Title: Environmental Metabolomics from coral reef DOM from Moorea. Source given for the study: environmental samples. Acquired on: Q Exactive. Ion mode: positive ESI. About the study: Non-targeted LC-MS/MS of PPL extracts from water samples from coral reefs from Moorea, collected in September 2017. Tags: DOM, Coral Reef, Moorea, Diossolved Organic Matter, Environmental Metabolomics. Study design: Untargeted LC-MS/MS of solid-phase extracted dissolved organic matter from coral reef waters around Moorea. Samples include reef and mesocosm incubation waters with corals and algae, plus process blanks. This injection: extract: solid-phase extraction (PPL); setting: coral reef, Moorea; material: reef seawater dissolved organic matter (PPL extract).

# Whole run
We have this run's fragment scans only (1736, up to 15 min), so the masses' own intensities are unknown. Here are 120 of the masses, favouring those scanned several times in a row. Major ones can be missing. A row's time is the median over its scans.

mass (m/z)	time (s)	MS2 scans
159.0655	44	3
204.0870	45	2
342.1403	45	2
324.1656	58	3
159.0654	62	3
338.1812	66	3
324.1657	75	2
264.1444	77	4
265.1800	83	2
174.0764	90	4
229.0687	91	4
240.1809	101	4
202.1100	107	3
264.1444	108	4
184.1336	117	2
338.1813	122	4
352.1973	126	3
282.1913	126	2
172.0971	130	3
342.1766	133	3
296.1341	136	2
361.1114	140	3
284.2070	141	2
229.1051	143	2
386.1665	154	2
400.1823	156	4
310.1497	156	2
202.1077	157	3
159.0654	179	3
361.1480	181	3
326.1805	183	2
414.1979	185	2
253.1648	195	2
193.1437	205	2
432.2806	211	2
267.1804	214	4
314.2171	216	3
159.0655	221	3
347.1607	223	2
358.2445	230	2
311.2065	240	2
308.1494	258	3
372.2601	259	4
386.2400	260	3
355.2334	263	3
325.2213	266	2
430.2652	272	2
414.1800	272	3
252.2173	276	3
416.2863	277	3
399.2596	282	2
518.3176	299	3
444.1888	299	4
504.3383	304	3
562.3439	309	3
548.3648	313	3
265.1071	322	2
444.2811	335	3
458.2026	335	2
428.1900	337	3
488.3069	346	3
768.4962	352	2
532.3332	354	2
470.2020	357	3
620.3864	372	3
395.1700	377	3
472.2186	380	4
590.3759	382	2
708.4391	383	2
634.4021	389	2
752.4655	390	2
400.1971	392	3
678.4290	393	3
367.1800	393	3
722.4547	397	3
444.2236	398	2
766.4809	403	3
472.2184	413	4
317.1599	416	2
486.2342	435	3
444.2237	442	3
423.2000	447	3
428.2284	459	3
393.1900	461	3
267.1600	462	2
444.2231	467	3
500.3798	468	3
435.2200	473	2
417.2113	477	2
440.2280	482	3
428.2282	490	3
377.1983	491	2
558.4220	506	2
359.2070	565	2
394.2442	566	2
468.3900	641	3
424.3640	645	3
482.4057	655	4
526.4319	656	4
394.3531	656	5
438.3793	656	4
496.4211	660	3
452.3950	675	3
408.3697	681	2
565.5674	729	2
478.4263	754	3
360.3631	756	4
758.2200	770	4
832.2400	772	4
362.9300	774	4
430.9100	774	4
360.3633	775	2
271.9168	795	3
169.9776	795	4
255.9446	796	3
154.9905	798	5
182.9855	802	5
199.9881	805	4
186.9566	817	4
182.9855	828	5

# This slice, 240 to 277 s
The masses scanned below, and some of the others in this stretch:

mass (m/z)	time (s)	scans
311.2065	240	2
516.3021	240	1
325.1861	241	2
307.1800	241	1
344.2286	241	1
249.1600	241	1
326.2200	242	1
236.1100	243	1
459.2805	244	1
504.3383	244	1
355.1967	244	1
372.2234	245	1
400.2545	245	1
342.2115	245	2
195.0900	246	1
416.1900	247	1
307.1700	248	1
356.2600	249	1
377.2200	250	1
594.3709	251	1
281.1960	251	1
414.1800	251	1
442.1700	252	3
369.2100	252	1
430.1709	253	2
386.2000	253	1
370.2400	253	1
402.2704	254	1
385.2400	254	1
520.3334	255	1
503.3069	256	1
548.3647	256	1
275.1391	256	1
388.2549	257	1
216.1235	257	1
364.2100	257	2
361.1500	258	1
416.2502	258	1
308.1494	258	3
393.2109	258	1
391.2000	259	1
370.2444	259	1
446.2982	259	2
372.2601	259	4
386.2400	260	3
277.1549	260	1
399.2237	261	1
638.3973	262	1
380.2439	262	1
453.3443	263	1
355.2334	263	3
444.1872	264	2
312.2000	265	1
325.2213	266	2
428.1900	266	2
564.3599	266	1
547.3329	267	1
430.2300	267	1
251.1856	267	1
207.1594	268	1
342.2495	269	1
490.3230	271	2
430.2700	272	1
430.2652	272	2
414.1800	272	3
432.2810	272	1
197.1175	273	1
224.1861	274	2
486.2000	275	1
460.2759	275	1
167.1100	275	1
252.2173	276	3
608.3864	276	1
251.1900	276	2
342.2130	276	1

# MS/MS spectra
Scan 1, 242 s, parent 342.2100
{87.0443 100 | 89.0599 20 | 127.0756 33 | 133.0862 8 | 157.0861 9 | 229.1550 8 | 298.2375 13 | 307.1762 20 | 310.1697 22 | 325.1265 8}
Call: Tentative formulas, best first: C18H32NO3S+ 0.51. The first would be C18H31NO3S as [M+H]+. Under C18H32NO3S+: assigned product ions: 298.2375 C17H32NO3+, 157.0861 C8H13O3+, 127.0756 C7H11O2+, 87.0443 C4H7O2+. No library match.

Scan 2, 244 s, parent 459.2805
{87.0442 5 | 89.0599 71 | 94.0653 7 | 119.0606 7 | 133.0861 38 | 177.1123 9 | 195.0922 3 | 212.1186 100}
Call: The ion is C20H43O11+. Likely class: Organooxygen compounds.
Fragment ions:
  87.0442 = C4H7O2+
  89.0599 = C4H9O2+
  133.0861 = C6H13O3+
  177.1123 = C8H17O4+

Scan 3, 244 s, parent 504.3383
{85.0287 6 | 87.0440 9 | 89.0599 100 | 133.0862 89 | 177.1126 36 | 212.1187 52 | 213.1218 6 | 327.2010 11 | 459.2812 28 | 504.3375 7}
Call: Tentative composition C22H50NO11+.
Chance of each structure for C22H46O11 [M+NH4]+:
  CCOCCOCCOCCOCCOCCOCCOCCOCCOCCOCCO 0.24
  other 0.76
Fragment ions:
  85.0287 = C4H5O2+
  87.0440 = C4H7O2+
  89.0599 = C4H9O2+
  133.0862 = C6H13O3+
  177.1126 = C8H17O4+
  327.2010 = C14H31O8+
  459.2812 = C20H43O11+
  504.3375 = C22H50NO11+ precursor

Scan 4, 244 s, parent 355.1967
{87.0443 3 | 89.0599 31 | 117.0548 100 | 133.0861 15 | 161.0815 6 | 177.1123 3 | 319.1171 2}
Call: [M+H]+ of C15H30O9; best candidate, uncertain: COC(=O)COCCOCCOCCOCCOCCOCCO. Likely class: Carboxylic acids and derivatives.
Chance of each structure for C15H30O9 [M+H]+:
  COC(=O)COCCOCCOCCOCCOCCOCCO 0.61
  other 0.39
Fragment ions:
  89.0599 = C4H9O2+
  117.0548 = C5H9O3+
  133.0861 = C6H13O3+
  161.0815 = C7H13O4+

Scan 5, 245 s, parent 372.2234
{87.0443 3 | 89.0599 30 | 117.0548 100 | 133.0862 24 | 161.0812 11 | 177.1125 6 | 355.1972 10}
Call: Comes out with scan 4, and together they fit one molecule, C15H30O9, as [M+H]+ there and [M+NH4]+ here. [M+NH4]+ of C15H30O9, probably COC(=O)COCCOCCOCCOCCOCCOCCO. Likely class: Carboxylic acids and derivatives.
Chance of each structure for C15H30O9 [M+NH4]+:
  COC(=O)COCCOCCOCCOCCOCCOCCO 0.73
  O=C(O)CCOCCOCCOCCOCCOCCOCCO 0.05
  other 0.22
Fragment ions:
  89.0599 = C4H9O2+
  117.0548 = C5H9O3+
  133.0862 = C6H13O3+
  161.0812 = C7H13O4+
  177.1125 = C8H17O4+
  355.1972 = C15H31O9+

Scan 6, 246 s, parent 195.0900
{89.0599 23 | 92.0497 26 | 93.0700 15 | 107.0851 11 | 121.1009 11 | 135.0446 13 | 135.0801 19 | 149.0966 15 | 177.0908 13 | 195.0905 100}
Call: Tentative composition C11H12N2Na+. Another ion of the same compound would help confirm this.

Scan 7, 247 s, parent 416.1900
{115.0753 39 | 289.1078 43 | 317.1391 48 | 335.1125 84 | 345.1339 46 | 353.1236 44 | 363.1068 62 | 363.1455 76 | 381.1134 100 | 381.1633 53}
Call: Likely formula C19H26O9 ([M+NH4]+, ion C19H30NO9+).
Fragment ions:
  115.0753 = C6H11O2+
  289.1078 = C16H17O5+
  317.1391 = C18H21O5+
  335.1125 = C17H19O7+
  345.1339 = C19H21O6+
  353.1236 = C17H21O8+
  363.1455 = C19H23O7+

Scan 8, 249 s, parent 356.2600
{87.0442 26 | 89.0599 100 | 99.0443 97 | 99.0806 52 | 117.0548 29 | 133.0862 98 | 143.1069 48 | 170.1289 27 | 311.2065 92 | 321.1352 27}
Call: By mass alone: 143.1069 C8H15O2+, 133.0862 C6H13O3+, 117.0548 C5H9O3+, 99.0806 C6H11O+, 99.0443 C5H7O2+, 89.0599 C4H9O2+, 87.0442 C4H7O2+. Formula: undetermined. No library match.

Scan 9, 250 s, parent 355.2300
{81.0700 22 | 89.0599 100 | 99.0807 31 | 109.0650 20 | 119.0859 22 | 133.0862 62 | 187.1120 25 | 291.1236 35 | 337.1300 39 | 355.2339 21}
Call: By mass alone: 133.0862 C6H13O3+, 119.0859 C9H11+, 109.0650 C7H9O+, 99.0807 C6H11O+, 89.0599 C4H9O2+, 81.0700 C6H9+. Formula: undetermined. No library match.

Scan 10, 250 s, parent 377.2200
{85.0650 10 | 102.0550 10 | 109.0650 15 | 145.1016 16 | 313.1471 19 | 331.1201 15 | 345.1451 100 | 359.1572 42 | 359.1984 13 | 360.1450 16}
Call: By mass alone: 145.1016 C11H13+, 109.0650 C7H9O+, 102.0550 C4H8NO2+, 85.0650 C5H9O+. Formula: undetermined. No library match.

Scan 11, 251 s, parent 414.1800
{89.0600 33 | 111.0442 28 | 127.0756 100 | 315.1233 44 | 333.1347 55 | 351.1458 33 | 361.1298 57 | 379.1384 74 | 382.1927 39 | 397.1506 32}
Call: By mass alone: 127.0756 C7H11O2+, 111.0442 C6H7O2+, 89.0600 C4H9O2+. Formula: undetermined. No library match.

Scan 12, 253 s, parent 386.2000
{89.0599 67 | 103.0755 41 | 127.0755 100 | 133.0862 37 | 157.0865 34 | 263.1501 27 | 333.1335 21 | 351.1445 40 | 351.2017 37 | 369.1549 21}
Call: Tentative composition C15H32NO10+.
Fragment ions:
  89.0599 = C4H9O2+
  103.0755 = C5H11O2+
  127.0755 = C7H11O2+
  133.0862 = C6H13O3+
  157.0865 = C8H13O3+
  263.1501 = C12H23O6+

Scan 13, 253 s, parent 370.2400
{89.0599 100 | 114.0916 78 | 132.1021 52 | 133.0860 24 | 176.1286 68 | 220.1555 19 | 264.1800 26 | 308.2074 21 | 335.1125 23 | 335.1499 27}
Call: By mass alone: 133.0860 C6H13O3+, 132.1021 C6H14NO2+, 114.0916 C6H12NO+, 89.0599 C4H9O2+. Formula: undetermined. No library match.

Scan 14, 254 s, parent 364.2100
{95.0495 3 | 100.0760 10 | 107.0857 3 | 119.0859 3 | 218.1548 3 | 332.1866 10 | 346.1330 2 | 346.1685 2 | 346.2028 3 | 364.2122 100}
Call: Tentative composition C20H30NO5+.
Fragment ions:
  95.0495 = C6H7O+
  100.0760 = C5H10NO+
  107.0857 = C8H11+
  119.0859 = C9H11+
  218.1548 = C14H20NO+
  332.1866 = C19H26NO4+
  346.2028 = C20H28NO4+
  364.2122 = C20H30NO5+ precursor

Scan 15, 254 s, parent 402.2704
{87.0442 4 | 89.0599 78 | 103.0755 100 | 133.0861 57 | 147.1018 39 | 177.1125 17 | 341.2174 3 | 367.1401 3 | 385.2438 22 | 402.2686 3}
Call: [M+NH4]+ of C17H36O9, probably COCCOCCOCCOCCOCCOCCOCCOCCO. Likely class: Organooxygen compounds.
Chance of each structure for C17H36O9 [M+NH4]+:
  COCCOCCOCCOCCOCCOCCOCCOCCO 0.77
  other 0.23
Fragment ions:
  89.0599 = C4H9O2+
  103.0755 = C5H11O2+
  133.0861 = C6H13O3+
  147.1018 = C7H15O3+
  177.1125 = C8H17O4+
  385.2438 = C17H37O9+
  402.2686 = C17H40NO9+ precursor

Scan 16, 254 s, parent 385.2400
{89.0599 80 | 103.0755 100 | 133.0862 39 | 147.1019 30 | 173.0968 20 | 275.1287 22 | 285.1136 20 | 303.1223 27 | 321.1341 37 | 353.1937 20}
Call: By mass alone: 147.1019 C7H15O3+, 133.0862 C6H13O3+, 103.0755 C5H11O2+, 89.0599 C4H9O2+. Formula: undetermined. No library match.

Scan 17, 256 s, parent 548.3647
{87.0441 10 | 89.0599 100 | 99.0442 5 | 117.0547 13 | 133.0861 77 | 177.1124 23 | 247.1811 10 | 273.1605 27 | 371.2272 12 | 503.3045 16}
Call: Likely formula C24H50O12 ([M+NH4]+, ion C24H54NO12+). Likely class: Organooxygen compounds.
Chance of each structure for C24H50O12 [M+NH4]+:
  CCOCCOCCOCCOCCOCCOCCOCCOCCOCCOCCOCCO (in silico) 0.13
  other 0.87
Fragment ions:
  87.0441 = C4H7O2+
  89.0599 = C4H9O2+
  99.0442 = C5H7O2+
  117.0547 = C5H9O3+
  133.0861 = C6H13O3+
  177.1124 = C8H17O4+
  371.2272 = C16H35O9+

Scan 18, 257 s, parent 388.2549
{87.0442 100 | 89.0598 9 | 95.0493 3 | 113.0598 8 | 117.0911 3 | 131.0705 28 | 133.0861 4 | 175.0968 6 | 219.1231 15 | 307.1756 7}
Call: [M+NH4]+ of C16H34O9; best candidate, uncertain: Octaethylene glycol, OCCOCCOCCOCCOCCOCCOCCOCCO. Likely class: Organooxygen compounds.
Chance of each structure for C16H34O9 [M+NH4]+:
  Octaethylene glycol, OCCOCCOCCOCCOCCOCCOCCOCCO 0.59
  other 0.41
Fragment ions:
  87.0442 = C4H7O2+
  89.0598 = C4H9O2+
  113.0598 = C6H9O2+
  131.0705 = C6H11O3+
  133.0861 = C6H13O3+
  175.0968 = C8H15O4+
  307.1756 = C14H27O7+

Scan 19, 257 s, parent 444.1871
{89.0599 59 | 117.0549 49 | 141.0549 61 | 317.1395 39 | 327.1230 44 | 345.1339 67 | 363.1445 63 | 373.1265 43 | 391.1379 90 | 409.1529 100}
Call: Likely formula C20H26O10 ([M+NH4]+, ion C20H30NO10+). This scan alone may not settle the call.
Fragment ions:
  89.0599 = C4H9O2+
  117.0549 = C5H9O3+
  141.0549 = C7H9O3+
  317.1395 = C18H21O5+
  327.1230 = C19H19O5+
  345.1339 = C19H21O6+
  363.1445 = C19H23O7+
  391.1379 = C20H23O8+

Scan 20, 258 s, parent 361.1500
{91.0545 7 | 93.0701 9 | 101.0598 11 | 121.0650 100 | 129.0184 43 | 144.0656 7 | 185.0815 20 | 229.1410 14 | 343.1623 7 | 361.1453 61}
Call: By mass alone: 144.0656 C6H10NO3+, 129.0184 C5H5O4+, 121.0650 C8H9O+, 101.0598 C5H9O2+, 93.0701 C7H9+, 91.0545 C7H7+. Formula: undetermined. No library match.

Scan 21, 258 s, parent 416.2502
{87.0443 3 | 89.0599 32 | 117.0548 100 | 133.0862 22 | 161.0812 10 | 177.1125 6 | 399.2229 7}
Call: Tentatively COC(=O)COCCOCCOCCOCCOCCOCCOCCO or a related isomer (C17H34O10, [M+NH4]+). Likely class: Carboxylic acids and derivatives.
Chance of each structure for C17H34O10 [M+NH4]+:
  COC(=O)COCCOCCOCCOCCOCCOCCOCCO 0.38
  other 0.62
Fragment ions:
  89.0599 = C4H9O2+
  117.0548 = C5H9O3+
  133.0862 = C6H13O3+
  161.0812 = C7H13O4+
  177.1125 = C8H17O4+
  399.2229 = C17H35O10+

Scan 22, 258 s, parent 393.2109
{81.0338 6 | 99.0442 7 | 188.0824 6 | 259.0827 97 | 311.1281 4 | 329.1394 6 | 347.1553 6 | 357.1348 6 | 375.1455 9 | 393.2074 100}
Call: Appears at about the same time as scan 18, and the two masses fit one molecule, C16H34O9, as [M+NH4]+ there and [M+Na]+ here. Going by this scan only: By mass alone: 99.0442 C5H7O2+, 81.0338 C5H5O+. Formula: undetermined. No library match.

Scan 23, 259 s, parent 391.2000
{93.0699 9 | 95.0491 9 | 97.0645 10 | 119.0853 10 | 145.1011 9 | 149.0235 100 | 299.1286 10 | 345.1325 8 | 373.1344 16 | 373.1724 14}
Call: By mass alone: 145.1011 C11H13+, 119.0853 C9H11+, 95.0491 C6H7O+, 93.0699 C7H9+. Formula: undetermined. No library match.

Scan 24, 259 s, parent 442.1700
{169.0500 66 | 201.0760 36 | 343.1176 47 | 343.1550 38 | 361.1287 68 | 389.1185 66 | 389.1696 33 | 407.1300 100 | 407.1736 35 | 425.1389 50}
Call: Tentative composition C20H28NO10+.
Fragment ions:
  169.0500 = C8H9O4+
  201.0760 = C9H13O5+
  343.1176 = C19H19O6+
  361.1287 = C19H21O7+
  389.1696 = C17H27NO9+•

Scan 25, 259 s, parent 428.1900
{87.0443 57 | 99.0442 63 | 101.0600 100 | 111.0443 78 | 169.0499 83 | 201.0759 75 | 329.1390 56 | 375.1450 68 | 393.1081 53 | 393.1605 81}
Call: Tentative composition C20H30NO9+. This scan alone may not settle the call.
Fragment ions:
  87.0443 = C4H7O2+
  99.0442 = C5H7O2+
  101.0600 = C5H9O2+
  111.0443 = C6H7O2+
  169.0499 = C8H9O4+
  201.0759 = C9H13O5+
  329.1390 = C19H21O5+
  375.1450 = C20H23O7+

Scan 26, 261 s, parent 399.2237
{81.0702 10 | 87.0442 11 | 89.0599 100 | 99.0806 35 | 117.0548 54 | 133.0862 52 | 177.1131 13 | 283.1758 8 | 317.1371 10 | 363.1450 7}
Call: Comes out with scan 21, and together they fit one molecule, C17H34O10, as [M+NH4]+ there and [M+H]+ here. So this ion is probably C17H35O10+.
Fragment ions:
  81.0702 = C6H9+
  87.0442 = C4H7O2+
  89.0599 = C4H9O2+
  99.0806 = C6H11O+
  117.0548 = C5H9O3+
  133.0862 = C6H13O3+
  177.1131 = C8H17O4+
  283.1758 = C12H27O7+

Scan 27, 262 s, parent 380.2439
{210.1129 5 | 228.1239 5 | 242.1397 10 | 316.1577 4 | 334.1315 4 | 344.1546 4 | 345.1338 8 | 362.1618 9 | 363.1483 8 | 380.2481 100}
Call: Formula: undetermined. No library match.

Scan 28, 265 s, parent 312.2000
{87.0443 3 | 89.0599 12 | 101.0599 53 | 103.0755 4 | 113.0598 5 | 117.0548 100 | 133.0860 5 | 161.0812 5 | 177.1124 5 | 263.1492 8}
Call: Likely formula C13H26O7 ([M+NH4]+, ion C13H30NO7+).
Fragment ions:
  89.0599 = C4H9O2+
  101.0599 = C5H9O2+
  103.0755 = C5H11O2+
  113.0598 = C6H9O2+
  117.0548 = C5H9O3+
  133.0860 = C6H13O3+
  161.0812 = C7H13O4+
  177.1124 = C8H17O4+
  263.1492 = C12H23O6+

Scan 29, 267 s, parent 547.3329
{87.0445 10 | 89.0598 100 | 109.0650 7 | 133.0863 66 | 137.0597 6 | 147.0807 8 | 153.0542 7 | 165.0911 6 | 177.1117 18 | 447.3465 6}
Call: [M+H]+ of C24H50O13, probably dodecaethylene glycol, OCCOCCOCCOCCOCCOCCOCCOCCOCCOCCOCCOCCO. Likely class: Organooxygen compounds.
Chance of each structure for C24H50O13 [M+H]+:
  dodecaethylene glycol, OCCOCCOCCOCCOCCOCCOCCOCCOCCOCCOCCOCCO 0.80
  other 0.20
Fragment ions:
  87.0445 = C4H7O2+
  89.0598 = C4H9O2+
  109.0650 = C7H9O+
  133.0863 = C6H13O3+
  137.0597 = C8H9O2+
  147.0807 = C10H11O+
  153.0542 = C8H9O3+
  165.0911 = C10H13O2+
  177.1117 = C8H17O4+

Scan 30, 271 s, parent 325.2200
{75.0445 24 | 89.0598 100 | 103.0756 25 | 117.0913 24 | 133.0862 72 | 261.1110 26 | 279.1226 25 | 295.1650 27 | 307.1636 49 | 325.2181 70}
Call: By mass alone: 117.0913 C6H13O2+, 103.0756 C5H11O2+, 89.0598 C4H9O2+, 75.0445 C3H7O2+. Formula: undetermined. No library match.

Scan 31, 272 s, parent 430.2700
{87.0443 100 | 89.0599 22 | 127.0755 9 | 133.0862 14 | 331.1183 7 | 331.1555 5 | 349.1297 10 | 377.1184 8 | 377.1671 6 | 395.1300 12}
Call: By mass alone: 133.0862 C6H13O3+, 127.0755 C7H11O2+, 89.0599 C4H9O2+, 87.0443 C4H7O2+. Formula: undetermined. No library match.

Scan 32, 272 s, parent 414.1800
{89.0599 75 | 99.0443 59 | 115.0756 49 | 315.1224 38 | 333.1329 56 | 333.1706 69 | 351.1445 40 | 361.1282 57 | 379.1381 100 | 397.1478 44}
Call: Likely metal adduct ion.

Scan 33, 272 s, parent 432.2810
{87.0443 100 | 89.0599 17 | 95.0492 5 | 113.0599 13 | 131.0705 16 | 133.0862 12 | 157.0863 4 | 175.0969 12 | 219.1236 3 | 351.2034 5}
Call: [M+NH4]+ of C18H38O10, probably Nonaethylene glycol, OCCOCCOCCOCCOCCOCCOCCOCCOCCO. Likely class: Organooxygen compounds.
Chance of each structure for C18H38O10 [M+NH4]+:
  Nonaethylene glycol, OCCOCCOCCOCCOCCOCCOCCOCCOCCO 0.79
  other 0.21
Fragment ions:
  87.0443 = C4H7O2+
  89.0599 = C4H9O2+
  95.0492 = C6H7O+
  113.0599 = C6H9O2+
  131.0705 = C6H11O3+
  133.0862 = C6H13O3+
  157.0863 = C8H13O3+
  175.0969 = C8H15O4+

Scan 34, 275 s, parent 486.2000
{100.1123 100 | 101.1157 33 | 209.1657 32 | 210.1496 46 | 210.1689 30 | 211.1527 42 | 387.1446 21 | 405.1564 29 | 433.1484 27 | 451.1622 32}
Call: Tentative composition C22H32NO11+.
Fragment ions:
  210.1496 = C12H20NO2+
  387.1446 = C21H23O7+
  405.1564 = C21H25O8+
  433.1484 = C22H25O9+
  451.1622 = C22H27O10+

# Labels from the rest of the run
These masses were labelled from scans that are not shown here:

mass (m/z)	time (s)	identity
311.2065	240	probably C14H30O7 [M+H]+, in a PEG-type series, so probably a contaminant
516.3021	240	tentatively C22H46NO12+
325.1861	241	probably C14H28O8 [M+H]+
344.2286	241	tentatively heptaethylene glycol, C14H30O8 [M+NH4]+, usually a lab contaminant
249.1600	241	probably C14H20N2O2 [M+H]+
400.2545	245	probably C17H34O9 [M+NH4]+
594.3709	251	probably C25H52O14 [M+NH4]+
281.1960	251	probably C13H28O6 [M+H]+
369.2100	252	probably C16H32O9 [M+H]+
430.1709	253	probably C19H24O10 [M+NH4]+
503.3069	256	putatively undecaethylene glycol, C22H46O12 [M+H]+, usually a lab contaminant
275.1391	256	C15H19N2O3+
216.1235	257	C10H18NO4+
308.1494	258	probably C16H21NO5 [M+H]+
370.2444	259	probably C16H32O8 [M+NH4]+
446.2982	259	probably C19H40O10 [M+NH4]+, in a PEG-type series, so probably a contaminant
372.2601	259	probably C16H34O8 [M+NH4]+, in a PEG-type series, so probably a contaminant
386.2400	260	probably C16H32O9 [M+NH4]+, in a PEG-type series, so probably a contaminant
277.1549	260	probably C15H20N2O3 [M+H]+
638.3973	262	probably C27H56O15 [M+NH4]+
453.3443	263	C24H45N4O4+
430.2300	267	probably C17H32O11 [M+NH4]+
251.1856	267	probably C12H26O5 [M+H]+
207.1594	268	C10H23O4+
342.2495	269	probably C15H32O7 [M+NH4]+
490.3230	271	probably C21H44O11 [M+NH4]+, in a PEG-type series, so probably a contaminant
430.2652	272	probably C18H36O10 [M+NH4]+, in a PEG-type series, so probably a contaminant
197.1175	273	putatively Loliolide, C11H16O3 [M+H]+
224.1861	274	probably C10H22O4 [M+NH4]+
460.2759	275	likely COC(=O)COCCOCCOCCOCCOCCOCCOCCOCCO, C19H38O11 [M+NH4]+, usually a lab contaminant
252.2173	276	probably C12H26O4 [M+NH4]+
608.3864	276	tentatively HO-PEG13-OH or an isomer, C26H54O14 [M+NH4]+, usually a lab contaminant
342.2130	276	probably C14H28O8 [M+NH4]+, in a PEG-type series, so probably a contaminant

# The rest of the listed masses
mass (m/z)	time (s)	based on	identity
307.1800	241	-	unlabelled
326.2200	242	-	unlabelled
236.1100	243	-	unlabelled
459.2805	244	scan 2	C20H43O11+, in a PEG-type series, so probably a contaminant
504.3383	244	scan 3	tentatively C22H50NO11+, in a PEG-type series, so probably a contaminant
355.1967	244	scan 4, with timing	probably [M+H]+ of the molecule that gives 372.2234 (likely COC(=O)COCCOCCOCCOCCOCCOCCO), usually a lab contaminant
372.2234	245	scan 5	likely COC(=O)COCCOCCOCCOCCOCCOCCO, C15H30O9 [M+NH4]+, usually a lab contaminant
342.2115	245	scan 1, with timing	probably [M+NH4]+ of the molecule that gives 325.1861 (C14H28O8)
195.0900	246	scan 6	tentatively C11H12N2Na+
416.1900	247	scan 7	probably C19H26O9 [M+NH4]+
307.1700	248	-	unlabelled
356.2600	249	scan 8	unlabelled
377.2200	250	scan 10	unlabelled
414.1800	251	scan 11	unlabelled
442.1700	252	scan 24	tentatively C20H28NO10+
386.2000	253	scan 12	tentatively C15H32NO10+
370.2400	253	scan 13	unlabelled
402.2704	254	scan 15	likely COCCOCCOCCOCCOCCOCCOCCOCCO, C17H36O9 [M+NH4]+, usually a lab contaminant
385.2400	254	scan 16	unlabelled
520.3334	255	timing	probably [M+NH4]+ of the molecule that gives 503.3069 (putatively undecaethylene glycol), usually a lab contaminant
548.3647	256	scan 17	probably C24H50O12 [M+NH4]+, in a PEG-type series, so probably a contaminant
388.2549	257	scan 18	tentatively Octaethylene glycol, C16H34O9 [M+NH4]+, usually a lab contaminant
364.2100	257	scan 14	tentatively C20H30NO5+
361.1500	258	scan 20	unlabelled
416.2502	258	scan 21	tentatively COC(=O)COCCOCCOCCOCCOCCOCCOCCO or an isomer, C17H34O10 [M+NH4]+, usually a lab contaminant
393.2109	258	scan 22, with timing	probably [M+Na]+ of the molecule that gives 388.2549 (tentatively Octaethylene glycol), usually a lab contaminant
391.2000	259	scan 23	unlabelled
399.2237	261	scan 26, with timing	probably [M+H]+ of the molecule that gives 416.2502 (tentatively COC(=O)COCCOCCOCCOCCOCCOCCOCCO or an isomer), usually a lab contaminant
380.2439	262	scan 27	unlabelled
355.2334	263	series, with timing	probably [M+H]+ of the molecule that gives 372.2601 (C16H34O8), in a PEG-type series, so probably a contaminant
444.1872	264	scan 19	probably C20H26O10 [M+NH4]+
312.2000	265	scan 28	probably C13H26O7 [M+NH4]+
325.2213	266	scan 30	unlabelled
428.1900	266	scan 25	tentatively C20H30NO9+
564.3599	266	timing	probably [M+NH4]+ of the molecule that gives 547.3329 (likely dodecaethylene glycol), usually a lab contaminant
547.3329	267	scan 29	likely dodecaethylene glycol, C24H50O13 [M+H]+, usually a lab contaminant
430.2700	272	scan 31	unlabelled
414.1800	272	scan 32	probably a metal adduct ion
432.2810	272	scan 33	likely Nonaethylene glycol, C18H38O10 [M+NH4]+, usually a lab contaminant
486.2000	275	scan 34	tentatively C22H32NO11+
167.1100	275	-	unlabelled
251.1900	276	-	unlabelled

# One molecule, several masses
- At 241 s, 2 masses probably come from one molecule, C14H28O8: 325.1861 [M+H]+ and 342.2115 [M+NH4]+.
- At 245 s, 2 masses probably come from one molecule, likely COC(=O)COCCOCCOCCOCCOCCOCCO (C15H30O9), usually a lab contaminant: 372.2234 [M+NH4]+ and 355.1967 [M+H]+.
- At 256 s, 2 masses probably come from one molecule, putatively undecaethylene glycol (C22H46O12), usually a lab contaminant: 503.3069 [M+H]+ and 520.3334 [M+NH4]+.
- At 257 s, 2 masses probably come from one molecule, tentatively Octaethylene glycol (C16H34O9), usually a lab contaminant: 388.2549 [M+NH4]+ and 393.2109 [M+Na]+.
- At 258 s, 2 masses probably come from one molecule, tentatively COC(=O)COCCOCCOCCOCCOCCOCCOCCO or an isomer (C17H34O10), usually a lab contaminant: 416.2502 [M+NH4]+ and 399.2237 [M+H]+.
- At 259 s, 2 masses probably come from one molecule, C16H34O8, in a PEG-type series, so probably a contaminant: 372.2601 [M+NH4]+ and 355.2334 [M+H]+.
- At 267 s, 2 masses probably come from one molecule, likely dodecaethylene glycol (C24H50O13), usually a lab contaminant: 547.3329 [M+H]+ and 564.3599 [M+NH4]+.